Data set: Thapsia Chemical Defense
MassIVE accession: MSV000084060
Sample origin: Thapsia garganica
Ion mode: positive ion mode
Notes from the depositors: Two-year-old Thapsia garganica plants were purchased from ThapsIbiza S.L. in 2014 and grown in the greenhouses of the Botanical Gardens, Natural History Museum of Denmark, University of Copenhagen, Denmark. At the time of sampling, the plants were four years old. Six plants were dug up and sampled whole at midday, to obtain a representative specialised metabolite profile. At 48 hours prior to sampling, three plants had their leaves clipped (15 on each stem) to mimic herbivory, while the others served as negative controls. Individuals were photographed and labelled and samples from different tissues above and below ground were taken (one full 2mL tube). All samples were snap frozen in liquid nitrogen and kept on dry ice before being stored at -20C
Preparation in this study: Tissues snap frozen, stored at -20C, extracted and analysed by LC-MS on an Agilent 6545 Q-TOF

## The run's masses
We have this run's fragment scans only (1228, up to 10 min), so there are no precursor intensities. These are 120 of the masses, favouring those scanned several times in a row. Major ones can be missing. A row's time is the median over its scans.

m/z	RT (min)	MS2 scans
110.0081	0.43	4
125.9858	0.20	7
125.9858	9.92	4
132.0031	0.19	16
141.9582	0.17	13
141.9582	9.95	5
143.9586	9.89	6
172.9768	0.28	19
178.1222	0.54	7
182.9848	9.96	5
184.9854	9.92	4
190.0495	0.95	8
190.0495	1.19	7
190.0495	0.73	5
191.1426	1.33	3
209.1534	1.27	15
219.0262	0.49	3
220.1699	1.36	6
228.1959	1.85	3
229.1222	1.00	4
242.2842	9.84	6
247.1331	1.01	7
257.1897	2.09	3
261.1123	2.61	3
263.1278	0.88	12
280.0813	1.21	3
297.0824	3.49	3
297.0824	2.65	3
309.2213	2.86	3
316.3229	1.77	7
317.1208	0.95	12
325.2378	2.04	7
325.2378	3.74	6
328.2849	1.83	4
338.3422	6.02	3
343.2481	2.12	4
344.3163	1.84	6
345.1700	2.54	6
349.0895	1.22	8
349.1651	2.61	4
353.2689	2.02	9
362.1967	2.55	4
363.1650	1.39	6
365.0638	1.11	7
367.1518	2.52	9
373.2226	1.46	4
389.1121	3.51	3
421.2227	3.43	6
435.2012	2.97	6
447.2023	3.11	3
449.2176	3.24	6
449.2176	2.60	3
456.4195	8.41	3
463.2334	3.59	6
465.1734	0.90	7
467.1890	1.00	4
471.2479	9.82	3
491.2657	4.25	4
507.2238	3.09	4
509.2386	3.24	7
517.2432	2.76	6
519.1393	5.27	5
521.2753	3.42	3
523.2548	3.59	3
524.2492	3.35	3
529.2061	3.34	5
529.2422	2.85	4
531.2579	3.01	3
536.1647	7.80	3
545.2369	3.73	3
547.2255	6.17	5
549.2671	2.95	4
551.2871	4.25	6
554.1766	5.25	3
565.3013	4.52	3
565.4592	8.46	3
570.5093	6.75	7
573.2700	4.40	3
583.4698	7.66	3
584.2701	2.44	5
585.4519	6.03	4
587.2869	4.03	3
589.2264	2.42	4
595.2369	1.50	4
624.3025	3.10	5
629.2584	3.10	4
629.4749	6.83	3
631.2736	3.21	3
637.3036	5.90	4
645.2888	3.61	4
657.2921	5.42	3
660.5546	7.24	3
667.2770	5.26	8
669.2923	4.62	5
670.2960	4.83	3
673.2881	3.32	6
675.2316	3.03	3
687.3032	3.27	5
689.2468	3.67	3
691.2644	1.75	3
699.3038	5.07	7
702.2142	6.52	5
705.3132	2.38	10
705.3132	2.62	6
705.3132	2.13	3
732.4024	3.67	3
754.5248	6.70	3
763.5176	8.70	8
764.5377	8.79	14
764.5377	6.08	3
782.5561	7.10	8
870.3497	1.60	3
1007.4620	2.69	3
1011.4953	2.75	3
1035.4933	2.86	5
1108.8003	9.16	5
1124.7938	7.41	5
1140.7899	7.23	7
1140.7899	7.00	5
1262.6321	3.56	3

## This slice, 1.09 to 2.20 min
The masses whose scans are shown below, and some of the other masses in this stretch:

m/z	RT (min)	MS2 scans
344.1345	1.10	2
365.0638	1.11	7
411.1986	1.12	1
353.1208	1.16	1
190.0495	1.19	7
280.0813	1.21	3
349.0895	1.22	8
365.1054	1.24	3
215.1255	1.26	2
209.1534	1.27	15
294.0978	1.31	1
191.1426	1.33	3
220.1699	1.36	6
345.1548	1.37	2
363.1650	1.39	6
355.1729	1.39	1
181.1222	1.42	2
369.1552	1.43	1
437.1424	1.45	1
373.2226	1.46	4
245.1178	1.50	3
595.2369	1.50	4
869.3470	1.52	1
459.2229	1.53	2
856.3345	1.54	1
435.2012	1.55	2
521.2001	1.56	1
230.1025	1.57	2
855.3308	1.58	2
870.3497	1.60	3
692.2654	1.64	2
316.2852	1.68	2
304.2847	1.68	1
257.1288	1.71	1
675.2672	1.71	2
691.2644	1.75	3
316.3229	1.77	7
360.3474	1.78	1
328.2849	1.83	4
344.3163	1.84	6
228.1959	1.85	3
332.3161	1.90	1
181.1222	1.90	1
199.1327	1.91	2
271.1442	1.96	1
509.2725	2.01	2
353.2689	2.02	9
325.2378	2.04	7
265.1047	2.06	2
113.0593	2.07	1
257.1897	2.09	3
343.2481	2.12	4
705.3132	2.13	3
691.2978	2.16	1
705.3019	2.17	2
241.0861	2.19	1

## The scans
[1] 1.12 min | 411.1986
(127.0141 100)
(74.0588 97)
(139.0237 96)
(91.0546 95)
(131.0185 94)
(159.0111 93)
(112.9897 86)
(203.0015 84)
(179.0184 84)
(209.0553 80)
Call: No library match. No confident formula. By mass alone: 91.0546 C7H7+, 74.0588 C3H8NO+. Commonly read as 91.0546 (benzyl or tropylium), though other structures fit.

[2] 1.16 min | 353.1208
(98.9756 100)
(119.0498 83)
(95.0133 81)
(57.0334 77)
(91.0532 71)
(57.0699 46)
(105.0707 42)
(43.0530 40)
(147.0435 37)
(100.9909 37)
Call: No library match. No confident formula. By mass alone: 105.0707 C8H9+, 95.0133 C5H3O2+, 57.0699 C4H9+, 57.0334 C3H5O+, 43.0530 C3H7+.

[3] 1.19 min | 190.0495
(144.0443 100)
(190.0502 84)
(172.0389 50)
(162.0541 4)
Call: [M+H]+ of C10H7NO3, probably Kynurenic acid, O=C(O)c1cc(=O)c2ccccc2[nH]1.
Structure candidates for C10H7NO3 [M+H]+, most likely first: Kynurenic acid, O=C(O)c1cc(=O)c2ccccc2[nH]1 78%; 8-hydroxy-2-quinolinecarboxylic acid, O=C(O)c1ccc2cccc(O)c2n1 4%; other 18%
Peaks: 144.0443: C9H6NO+ (loss of CH2O2); 162.0541: C9H8NO2+ (loss of CO); 172.0389: C10H6NO2+ (loss of H2O); 190.0502: C10H8NO3+ precursor

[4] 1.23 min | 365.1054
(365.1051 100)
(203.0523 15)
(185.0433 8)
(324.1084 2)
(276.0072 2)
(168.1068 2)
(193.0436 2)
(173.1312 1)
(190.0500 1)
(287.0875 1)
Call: Best ion formula, uncertain: C12H22NaO11+.
Peaks: 185.0433: C8H9O5+; 203.0523: C6H12NaO6+ (loss of C6H10O5); 365.1051: C12H22NaO11+ precursor

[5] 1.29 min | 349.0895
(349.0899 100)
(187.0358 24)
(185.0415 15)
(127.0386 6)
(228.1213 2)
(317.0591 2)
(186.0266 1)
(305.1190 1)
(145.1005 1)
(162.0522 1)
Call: Ion C15H18NaO8+, likely [M+Na]+ of C15H18O8; structure open.
Structure candidates for C15H18O8 [M+Na]+, most likely first: O=C(O)C=Cc1ccc(OC2OC(CO)C(O)C(O)C2O)cc1 16%; O=C(O)C=Cc1ccccc1OC1OC(CO)C(O)C(O)C1O 8%; O=C(C=C(O)c1ccccc1)OC1OC(CO)C(O)C(O)C1O 3%; other 73%
Peaks: 127.0386: C6H7O3+; 145.1005: C11H13+; 185.0415: C6H10NaO5+ (loss of C9H8O3); 187.0358: C9H8NaO3+ (loss of C6H10O5); 349.0899: C15H18NaO8+ precursor

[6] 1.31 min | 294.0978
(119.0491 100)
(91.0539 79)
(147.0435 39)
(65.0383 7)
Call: Best ion formula, uncertain: C14H16NO6+.
Peaks: 65.0383: C5H5+; 91.0539: C7H7+; 119.0491: C8H7O+ (loss of C6H9NO5); 147.0435: C9H7O2+ (loss of C5H9NO4)

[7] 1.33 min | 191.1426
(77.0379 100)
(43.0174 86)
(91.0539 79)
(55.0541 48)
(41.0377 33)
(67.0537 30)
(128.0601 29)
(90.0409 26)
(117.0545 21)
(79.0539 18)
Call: Ion C13H19O+, likely [M+H]+ of C13H18O; structure open.
Structure candidates for C13H18O [M+H]+, most likely first: 4-(6,6-dimethyl-2-bicyclo[3.1.1]hept-2-enyl)but-3-en-2-one, CC(=O)C=CC1=CCC2CC1C2(C)C 22%; 4-(2,6,6-trimethylcyclohex-2-en-1-ylidene)but-3-en-2-one, CC(=O)C=C=C1C(C)=CCCC1(C)C 7%; CC(=O)C=CC1=C(C)CC2C1C2(C)C 4%; other 67%
Peaks: 41.0377: C3H5+ (loss of C10H14O); 43.0174: C2H3O+ (loss of C11H16); 55.0541: C4H7+ (loss of C9H12O); 67.0537: C5H7+ (loss of C8H12O); 77.0379: C6H5+ (loss of C7H14O); 79.0539: C6H7+ (loss of C7H12O); 91.0539: C7H7+ (loss of C6H12O)

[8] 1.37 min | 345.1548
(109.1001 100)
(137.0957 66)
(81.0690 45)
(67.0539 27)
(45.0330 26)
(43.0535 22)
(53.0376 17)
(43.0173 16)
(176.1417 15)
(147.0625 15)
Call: Best ion formula, uncertain: C16H25O8+.
Peaks: 43.0173: C2H3O+; 43.0535: C3H7+; 45.0330: C2H5O+; 53.0376: C4H5+; 67.0539: C5H7+; 81.0690: C6H9+; 109.1001: C8H13+; 137.0957: C9H13O+

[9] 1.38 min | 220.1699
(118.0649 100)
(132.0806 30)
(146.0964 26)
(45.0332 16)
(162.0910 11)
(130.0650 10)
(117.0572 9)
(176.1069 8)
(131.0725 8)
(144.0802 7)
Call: Ion C14H22NO+, likely [M+H]+ of C14H21NO; structure open.
Peaks: 45.0332: C2H5O+ (loss of C12H17N); 118.0649: C8H8N+ (loss of C6H14O); 132.0806: C9H10N+ (loss of C5H12O); 146.0964: C10H12N+ (loss of C4H10O); 162.0910: C10H12NO+ (loss of C4H10); 176.1069: C11H14NO+ (loss of C3H8)

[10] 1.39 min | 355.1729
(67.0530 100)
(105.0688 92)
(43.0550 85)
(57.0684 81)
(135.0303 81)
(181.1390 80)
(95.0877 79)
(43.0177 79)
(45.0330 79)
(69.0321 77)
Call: Ion C16H28NaO7+, likely [M+Na]+ of C16H28O7; structure open. This scan alone may not settle the call.
Peaks: 43.0177: C2H3O+; 43.0550: C3H7+; 45.0330: C2H5O+; 67.0530: C5H7+; 69.0321: C4H5O+; 105.0688: C8H9+

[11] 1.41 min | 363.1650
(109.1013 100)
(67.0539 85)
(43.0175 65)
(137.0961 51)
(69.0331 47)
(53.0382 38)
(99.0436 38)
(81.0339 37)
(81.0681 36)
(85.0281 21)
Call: Ion C16H27O9+, likely [M+H]+ of C16H26O9; structure open.
Peaks: 43.0175: C2H3O+; 53.0382: C4H5+; 67.0539: C5H7+; 69.0331: C4H5O+; 81.0339: C5H5O+; 85.0281: C4H5O2+; 99.0436: C5H7O2+; 109.1013: C8H13+; 137.0961: C9H13O+

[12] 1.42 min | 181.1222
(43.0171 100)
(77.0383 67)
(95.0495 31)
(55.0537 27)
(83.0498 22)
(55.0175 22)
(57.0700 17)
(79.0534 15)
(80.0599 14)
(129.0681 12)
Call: Ion C11H17O2+, likely [M+H]+ of C11H16O2; structure open.
Peaks: 43.0171: C2H3O+ (loss of C9H14O); 55.0175: C3H3O+ (loss of C8H14O); 55.0537: C4H7+ (loss of C7H10O2); 57.0700: C4H9+ (loss of C7H8O2); 77.0383: C6H5+ (loss of C5H12O2); 79.0534: C6H7+ (loss of C5H10O2); 83.0498: C5H7O+ (loss of C6H10O); 95.0495: C6H7O+ (loss of C5H10O)

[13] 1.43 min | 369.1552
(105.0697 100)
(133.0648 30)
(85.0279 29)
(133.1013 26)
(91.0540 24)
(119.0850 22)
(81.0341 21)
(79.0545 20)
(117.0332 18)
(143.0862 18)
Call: Ion C18H25O8+, likely [M+H]+ of C18H24O8; structure open.
Peaks: 79.0545: C6H7+; 81.0341: C5H5O+; 85.0279: C4H5O2+; 91.0540: C7H7+; 105.0697: C8H9+; 117.0332: C8H5O+; 119.0850: C9H11+; 133.0648: C9H9O+; 133.1013: C10H13+; 143.0862: C11H11+

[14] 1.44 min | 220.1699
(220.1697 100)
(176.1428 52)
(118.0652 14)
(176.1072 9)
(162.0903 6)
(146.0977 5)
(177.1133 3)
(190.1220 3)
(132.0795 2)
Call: Ion C14H22NO+, likely [M+H]+ of C14H21NO; structure open.
Structure candidates for C14H21NO [M+H]+, most likely first: 4-(4-butylphenyl)morpholine, CCCCc1ccc(N2CCOCC2)cc1 14%; 4-[4-(2-methylpropyl)phenyl]morpholine, CC(C)Cc1ccc(N2CCOCC2)cc1 5%; 4-[3-(2-methylpropyl)phenyl]morpholine, CC(C)Cc1cccc(N2CCOCC2)c1 4%; other 77%
Peaks: 118.0652: C8H8N+ (loss of C6H14O); 132.0795: C9H10N+ (loss of C5H12O); 162.0903: C10H12NO+ (loss of C4H10); 176.1072: C11H14NO+ (loss of C3H8); 176.1428: C12H18N+ (loss of C2H4O); 190.1220: C12H16NO+ (loss of C2H6); 220.1697: C14H22NO+ precursor

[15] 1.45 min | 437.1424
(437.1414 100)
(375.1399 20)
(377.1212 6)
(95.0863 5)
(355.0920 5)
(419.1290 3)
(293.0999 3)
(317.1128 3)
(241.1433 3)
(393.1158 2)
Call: Best ion formula, uncertain: C19H26NaO10+. This scan alone may not settle the call.
Structure candidates for C19H26O10 [M+Na]+, most likely first: CC(O)(CC(=O)O)CC(=O)OCC1OC(OCc2ccccc2)C(O)C(O)C1O 22%; other 78%
Peaks: 95.0863: C7H11+; 241.1433: C13H21O4+ (loss of C6H5NaO6); 375.1399: C18H24NaO7+ (loss of CH2O3); 419.1290: C19H24NaO9+ (loss of H2O); 437.1414: C19H26NaO10+ precursor

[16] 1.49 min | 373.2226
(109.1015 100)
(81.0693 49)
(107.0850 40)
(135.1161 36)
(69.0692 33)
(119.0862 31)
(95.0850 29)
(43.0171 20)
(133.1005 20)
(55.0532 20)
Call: Formula C19H32O7, ion [M+H]+. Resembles Megastigm-5-en-4-one 9-glucoside (CC1=C(CCC(C)OC2OC(CO)C(O)C(O)C2O)C(C)(C)CCC1=O) but not peak for peak; possibly an isomer. Belongs to Fatty Acyls.
Peaks: 43.0171: C2H3O+; 55.0532: C4H7+; 69.0692: C5H9+; 81.0693: C6H9+; 95.0850: C7H11+; 107.0850: C8H11+; 109.1015: C8H13+; 119.0862: C9H11+; 133.1005: C10H13+; 135.1161: C10H15+

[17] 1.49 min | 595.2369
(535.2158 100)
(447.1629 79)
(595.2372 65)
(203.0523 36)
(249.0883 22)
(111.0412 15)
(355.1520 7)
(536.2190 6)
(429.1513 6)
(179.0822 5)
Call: Ion C27H40NaO13+, likely [M+Na]+ of C27H40O13; structure open. Likely class: Prenol lipids.
Peaks: 111.0412: C4H8NaO2+; 203.0523: C6H12NaO6+; 249.0883: C15H14NaO2+; 355.1520: C19H24NaO5+; 429.1513: C21H26NaO8+ (loss of C6H14O5); 447.1629: C21H28NaO9+ (loss of C6H12O4); 595.2372: C27H40NaO13+ precursor

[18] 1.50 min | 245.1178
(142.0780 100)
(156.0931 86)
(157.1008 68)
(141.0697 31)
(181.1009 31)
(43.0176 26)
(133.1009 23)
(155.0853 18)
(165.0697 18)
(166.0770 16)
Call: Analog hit: Pterosin A | Cc1cc2c(c(C)c1CCO)C(=O)C(C)(CO)C2 | [M+H]+ | delta -4.0313 | -H4. Formula C15H16O3, [M+H]+. The link is tentative.
Peaks: 133.1009: C10H13+ (loss of C5H4O3); 141.0697: C11H9+ (loss of C4H8O3); 142.0780: C11H10+•; 155.0853: C12H11+ (loss of C3H6O3); 156.0931: C12H12+•; 157.1008: C12H13+ (loss of C3H4O3); 165.0697: C13H9+; 166.0770: C13H10+•; 181.1009: C14H13+ (loss of CH2O2 + H2O)

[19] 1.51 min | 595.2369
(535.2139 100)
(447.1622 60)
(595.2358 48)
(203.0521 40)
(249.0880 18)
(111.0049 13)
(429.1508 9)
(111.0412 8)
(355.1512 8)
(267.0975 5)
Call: Ion C27H40NaO13+, likely [M+Na]+ of C27H40O13; structure open. Likely class: Prenol lipids.
Peaks: 111.0049: C3H4NaO3+; 111.0412: C4H8NaO2+; 203.0521: C6H12NaO6+; 249.0880: C15H14NaO2+; 267.0975: C15H16NaO3+; 355.1512: C19H24NaO5+; 429.1508: C21H26NaO8+ (loss of C6H14O5); 447.1622: C21H28NaO9+ (loss of C6H12O4); 535.2139: C25H36NaO11+ (loss of C2H4O2); 595.2358: C27H40NaO13+ precursor

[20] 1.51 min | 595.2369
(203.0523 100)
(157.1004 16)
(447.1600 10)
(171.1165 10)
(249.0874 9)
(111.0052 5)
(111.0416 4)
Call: Ion C27H40NaO13+, likely [M+Na]+ of C27H40O13; structure open. Likely class: Prenol lipids.
Peaks: 111.0052: C3H4NaO3+; 111.0416: C4H8NaO2+; 157.1004: C12H13+; 171.1165: C13H15+; 203.0523: C6H12NaO6+; 249.0874: C15H14NaO2+; 447.1600: C21H28NaO9+ (loss of C6H12O4)

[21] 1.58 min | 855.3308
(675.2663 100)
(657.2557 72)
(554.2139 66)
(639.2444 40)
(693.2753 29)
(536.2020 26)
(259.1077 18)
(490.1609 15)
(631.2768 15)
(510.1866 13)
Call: Ion C41H51N4O16+, likely [M+H]+ of C41H50N4O16; structure open. Likely class: Tetrapyrroles and derivatives.
Peaks: 259.1077: C14H15N2O3+; 490.1609: C26H24N3O7+; 693.2753: C35H41N4O11+ (loss of C6H10O5)

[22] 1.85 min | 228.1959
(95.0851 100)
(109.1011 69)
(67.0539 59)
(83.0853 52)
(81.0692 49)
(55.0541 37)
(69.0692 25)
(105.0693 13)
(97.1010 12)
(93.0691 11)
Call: The ion is C13H26NO2+.
Peaks: 55.0541: C4H7+ (loss of C9H19NO2); 67.0539: C5H7+ (loss of C8H19NO2); 69.0692: C5H9+ (loss of C8H17NO2); 81.0692: C6H9+ (loss of C7H17NO2); 83.0853: C6H11+ (loss of C7H15NO2); 93.0691: C7H9+; 95.0851: C7H11+ (loss of C6H15NO2); 97.1010: C7H13+ (loss of C6H13NO2); 105.0693: C8H9+; 109.1011: C8H13+ (loss of C5H13NO2)

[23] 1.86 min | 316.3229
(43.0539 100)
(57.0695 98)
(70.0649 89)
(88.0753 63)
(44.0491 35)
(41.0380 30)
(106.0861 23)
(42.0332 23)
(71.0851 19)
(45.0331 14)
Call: Ion C19H42NO2+, likely [M+H]+ of C19H41NO2; structure open. Likely class: Organonitrogen compounds.
Structure candidates for C19H41NO2 [M+H]+, most likely first: 2-[2-hydroxyethyl(pentadecyl)amino]ethanol, CCCCCCCCCCCCCCCN(CCO)CCO 44%; 2-[2-hydroxyethyl(13-methyltetradecyl)amino]ethanol, CC(C)CCCCCCCCCCCCN(CCO)CCO 4%; other 52%
Peaks: 41.0380: C3H5+; 42.0332: C2H4N+; 43.0539: C3H7+; 44.0491: C2H6N+; 45.0331: C2H5O+; 57.0695: C4H9+; 70.0649: C4H8N+; 71.0851: C5H11+; 88.0753: C4H10NO+; 106.0861: C4H12NO2+

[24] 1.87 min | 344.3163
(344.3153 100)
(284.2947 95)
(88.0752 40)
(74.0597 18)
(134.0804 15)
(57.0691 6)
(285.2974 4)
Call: Ion C20H42NO3+, likely [M+H]+ of C20H41NO3; structure open.
Peaks: 57.0691: C4H9+; 74.0597: C3H8NO+; 88.0752: C4H10NO+; 134.0804: C5H12NO3+; 284.2947: C18H38NO+ (loss of C2H4O2); 344.3153: C20H42NO3+ precursor

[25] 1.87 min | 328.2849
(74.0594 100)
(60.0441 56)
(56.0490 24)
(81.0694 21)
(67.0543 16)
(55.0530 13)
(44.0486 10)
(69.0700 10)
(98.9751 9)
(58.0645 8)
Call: Ion C19H38NO3+, likely [M+H]+ of C19H37NO3; structure open.
Peaks: 44.0486: C2H6N+; 55.0530: C4H7+; 56.0490: C3H6N+; 58.0645: C3H8N+; 60.0441: C2H6NO+; 67.0543: C5H7+; 69.0700: C5H9+; 74.0594: C3H8NO+; 81.0694: C6H9+

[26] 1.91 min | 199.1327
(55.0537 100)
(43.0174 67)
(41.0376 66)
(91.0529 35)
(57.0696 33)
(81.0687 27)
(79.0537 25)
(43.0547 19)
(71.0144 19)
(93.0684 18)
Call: Ion C11H19O3+, likely [M+H]+ of C11H18O3; structure open.
Peaks: 41.0376: C3H5+ (loss of C8H14O3); 43.0174: C2H3O+ (loss of C9H16O2); 43.0547: C3H7+ (loss of C8H12O3); 55.0537: C4H7+ (loss of C7H12O3); 57.0696: C4H9+ (loss of C7H10O3); 79.0537: C6H7+ (loss of C5H12O3); 81.0687: C6H9+ (loss of C5H10O3); 91.0529: C7H7+; 93.0684: C7H9+ (loss of C4H10O3)

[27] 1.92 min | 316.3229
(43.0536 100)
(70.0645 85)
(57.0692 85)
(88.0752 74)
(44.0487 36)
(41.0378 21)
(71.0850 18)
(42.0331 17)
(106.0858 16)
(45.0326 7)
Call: Ion C19H42NO2+, likely [M+H]+ of C19H41NO2; structure open. Likely class: Organonitrogen compounds.
Structure candidates for C19H41NO2 [M+H]+, most likely first: 2-[2-hydroxyethyl(pentadecyl)amino]ethanol, CCCCCCCCCCCCCCCN(CCO)CCO 44%; 2-[2-hydroxyethyl(13-methyltetradecyl)amino]ethanol, CC(C)CCCCCCCCCCCCN(CCO)CCO 4%; other 52%
Peaks: 41.0378: C3H5+; 42.0331: C2H4N+; 43.0536: C3H7+; 44.0487: C2H6N+; 45.0326: C2H5O+; 57.0692: C4H9+; 70.0645: C4H8N+; 71.0850: C5H11+; 88.0752: C4H10NO+; 106.0858: C4H12NO2+

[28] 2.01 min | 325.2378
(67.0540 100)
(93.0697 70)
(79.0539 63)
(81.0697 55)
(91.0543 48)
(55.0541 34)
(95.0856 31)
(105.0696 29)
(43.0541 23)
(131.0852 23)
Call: The ion is C19H33O4+.
Peaks: 43.0541: C3H7+; 55.0541: C4H7+; 67.0540: C5H7+; 79.0539: C6H7+; 81.0697: C6H9+; 91.0543: C7H7+; 93.0697: C7H9+; 95.0856: C7H11+; 105.0696: C8H9+; 131.0852: C10H11+

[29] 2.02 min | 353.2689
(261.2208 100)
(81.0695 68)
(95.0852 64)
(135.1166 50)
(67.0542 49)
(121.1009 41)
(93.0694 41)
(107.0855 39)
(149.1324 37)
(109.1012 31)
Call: Ion C21H37O4+, likely [M+H]+ of C21H36O4; structure open.
Peaks: 67.0542: C5H7+; 81.0695: C6H9+; 93.0694: C7H9+; 95.0852: C7H11+; 107.0855: C8H11+; 109.1012: C8H13+; 121.1009: C9H13+; 135.1166: C10H15+; 149.1324: C11H17+; 261.2208: C18H29O+ (loss of C3H8O3)

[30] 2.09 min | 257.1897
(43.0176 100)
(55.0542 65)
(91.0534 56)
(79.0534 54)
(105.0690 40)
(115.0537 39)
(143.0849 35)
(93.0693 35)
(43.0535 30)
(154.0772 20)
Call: The ion is C18H25O+.
Peaks: 43.0176: C2H3O+; 43.0535: C3H7+; 55.0542: C4H7+; 79.0534: C6H7+ (loss of C12H18O); 91.0534: C7H7+ (loss of C11H18O); 93.0693: C7H9+ (loss of C11H16O); 105.0690: C8H9+ (loss of C10H16O); 115.0537: C9H7+ (loss of C9H18O); 143.0849: C11H11+ (loss of C7H14O); 154.0772: C12H10+•

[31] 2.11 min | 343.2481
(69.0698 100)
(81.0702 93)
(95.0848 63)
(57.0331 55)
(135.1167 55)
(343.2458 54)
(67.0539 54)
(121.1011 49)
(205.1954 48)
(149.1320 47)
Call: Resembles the [M+H-H2O]+ spectrum of MG 16:1 (m/z 311.2581); the precursor differs by +O2. That gives C19H35O5+. Most simply two more oxygens, position undetermined. The scaffold is a hypothesis.
Peaks: 57.0331: C3H5O+; 67.0539: C5H7+; 69.0698: C5H9+; 81.0702: C6H9+; 95.0848: C7H11+; 121.1011: C9H13+; 135.1167: C10H15+; 149.1320: C11H17+ (loss of C8H18O5); 343.2458: C19H35O5+ precursor

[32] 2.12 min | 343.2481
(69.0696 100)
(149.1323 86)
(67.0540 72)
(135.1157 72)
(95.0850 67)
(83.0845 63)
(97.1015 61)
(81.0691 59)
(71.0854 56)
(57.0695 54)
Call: Ion C19H35O5+, likely [M+H]+ of C19H34O5; structure open.
Peaks: 57.0695: C4H9+; 67.0540: C5H7+; 69.0696: C5H9+; 71.0854: C5H11+; 81.0691: C6H9+; 83.0845: C6H11+; 95.0850: C7H11+; 97.1015: C7H13+; 135.1157: C10H15+; 149.1323: C11H17+ (loss of C8H18O5)

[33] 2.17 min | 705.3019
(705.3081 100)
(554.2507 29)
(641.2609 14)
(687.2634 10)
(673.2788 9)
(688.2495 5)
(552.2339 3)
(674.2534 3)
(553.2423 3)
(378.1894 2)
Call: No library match. Ranked ion formulas (unconfirmed): C39H49N2O6S2+ 0.26.

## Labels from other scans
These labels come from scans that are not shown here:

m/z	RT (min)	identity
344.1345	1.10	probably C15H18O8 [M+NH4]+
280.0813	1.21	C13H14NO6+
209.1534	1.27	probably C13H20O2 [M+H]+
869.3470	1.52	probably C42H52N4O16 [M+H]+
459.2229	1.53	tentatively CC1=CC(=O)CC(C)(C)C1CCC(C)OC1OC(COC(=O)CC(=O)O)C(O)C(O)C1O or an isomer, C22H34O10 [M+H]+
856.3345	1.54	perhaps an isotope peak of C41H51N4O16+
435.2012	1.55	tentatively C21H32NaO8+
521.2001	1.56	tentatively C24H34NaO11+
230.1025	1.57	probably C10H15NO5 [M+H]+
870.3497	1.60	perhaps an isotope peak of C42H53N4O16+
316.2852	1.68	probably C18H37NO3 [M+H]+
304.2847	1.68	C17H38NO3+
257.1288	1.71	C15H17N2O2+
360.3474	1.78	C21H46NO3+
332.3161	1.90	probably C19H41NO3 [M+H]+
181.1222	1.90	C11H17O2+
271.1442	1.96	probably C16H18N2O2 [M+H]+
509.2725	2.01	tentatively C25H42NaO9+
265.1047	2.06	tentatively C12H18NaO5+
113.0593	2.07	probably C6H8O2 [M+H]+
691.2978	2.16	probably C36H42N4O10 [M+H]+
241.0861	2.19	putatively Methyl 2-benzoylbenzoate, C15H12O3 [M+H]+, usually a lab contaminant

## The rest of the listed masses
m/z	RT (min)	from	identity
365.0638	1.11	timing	probably [M+K]+ of the molecule that gives 344.1345 (C15H18O8)
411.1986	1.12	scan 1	unknown
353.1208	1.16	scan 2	unknown
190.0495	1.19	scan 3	likely Kynurenic acid, C10H7NO3 [M+H]+
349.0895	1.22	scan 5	probably C15H18O8 [M+Na]+
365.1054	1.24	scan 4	tentatively C12H22NaO11+
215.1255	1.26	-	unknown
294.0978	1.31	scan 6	tentatively C14H16NO6+
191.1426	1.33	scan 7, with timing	probably [M+H-H2O]+ of the molecule that gives 209.1534 (C13H20O2)
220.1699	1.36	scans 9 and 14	probably C14H21NO [M+H]+
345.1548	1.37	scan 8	tentatively C16H25O8+
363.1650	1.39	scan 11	probably C16H26O9 [M+H]+
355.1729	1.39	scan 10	probably C16H28O7 [M+Na]+
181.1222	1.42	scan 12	probably C11H16O2 [M+H]+
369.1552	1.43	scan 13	probably C18H24O8 [M+H]+
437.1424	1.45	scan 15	tentatively C19H26NaO10+
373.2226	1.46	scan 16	tentatively Megastigm-5-en-4-one 9-glucoside or an isomer, C19H32O7 [M+H]+
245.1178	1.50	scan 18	probably C15H16O3 [M+H]+
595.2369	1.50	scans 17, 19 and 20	probably C27H40O13 [M+Na]+
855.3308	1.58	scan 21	probably C41H50N4O16 [M+H]+
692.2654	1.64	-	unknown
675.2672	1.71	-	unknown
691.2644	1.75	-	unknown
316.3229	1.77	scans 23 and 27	probably C19H41NO2 [M+H]+
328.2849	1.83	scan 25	probably C19H37NO3 [M+H]+
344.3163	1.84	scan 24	probably C20H41NO3 [M+H]+
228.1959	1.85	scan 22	C13H26NO2+
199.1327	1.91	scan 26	probably C11H18O3 [M+H]+
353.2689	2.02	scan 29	probably C21H36O4 [M+H]+
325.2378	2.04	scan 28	C19H33O4+
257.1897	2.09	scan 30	C18H25O+
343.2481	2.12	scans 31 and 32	probably C19H34O5 [M+H]+
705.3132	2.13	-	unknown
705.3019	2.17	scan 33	unknown

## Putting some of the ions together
- At 1.10 min, 2 masses probably come from one molecule, C15H18O8: 344.1345 [M+NH4]+ and 365.0638 [M+K]+.
- At 1.27 min, 2 masses probably come from one molecule, C13H20O2: 209.1534 [M+H]+ and 191.1426 [M+H-H2O]+.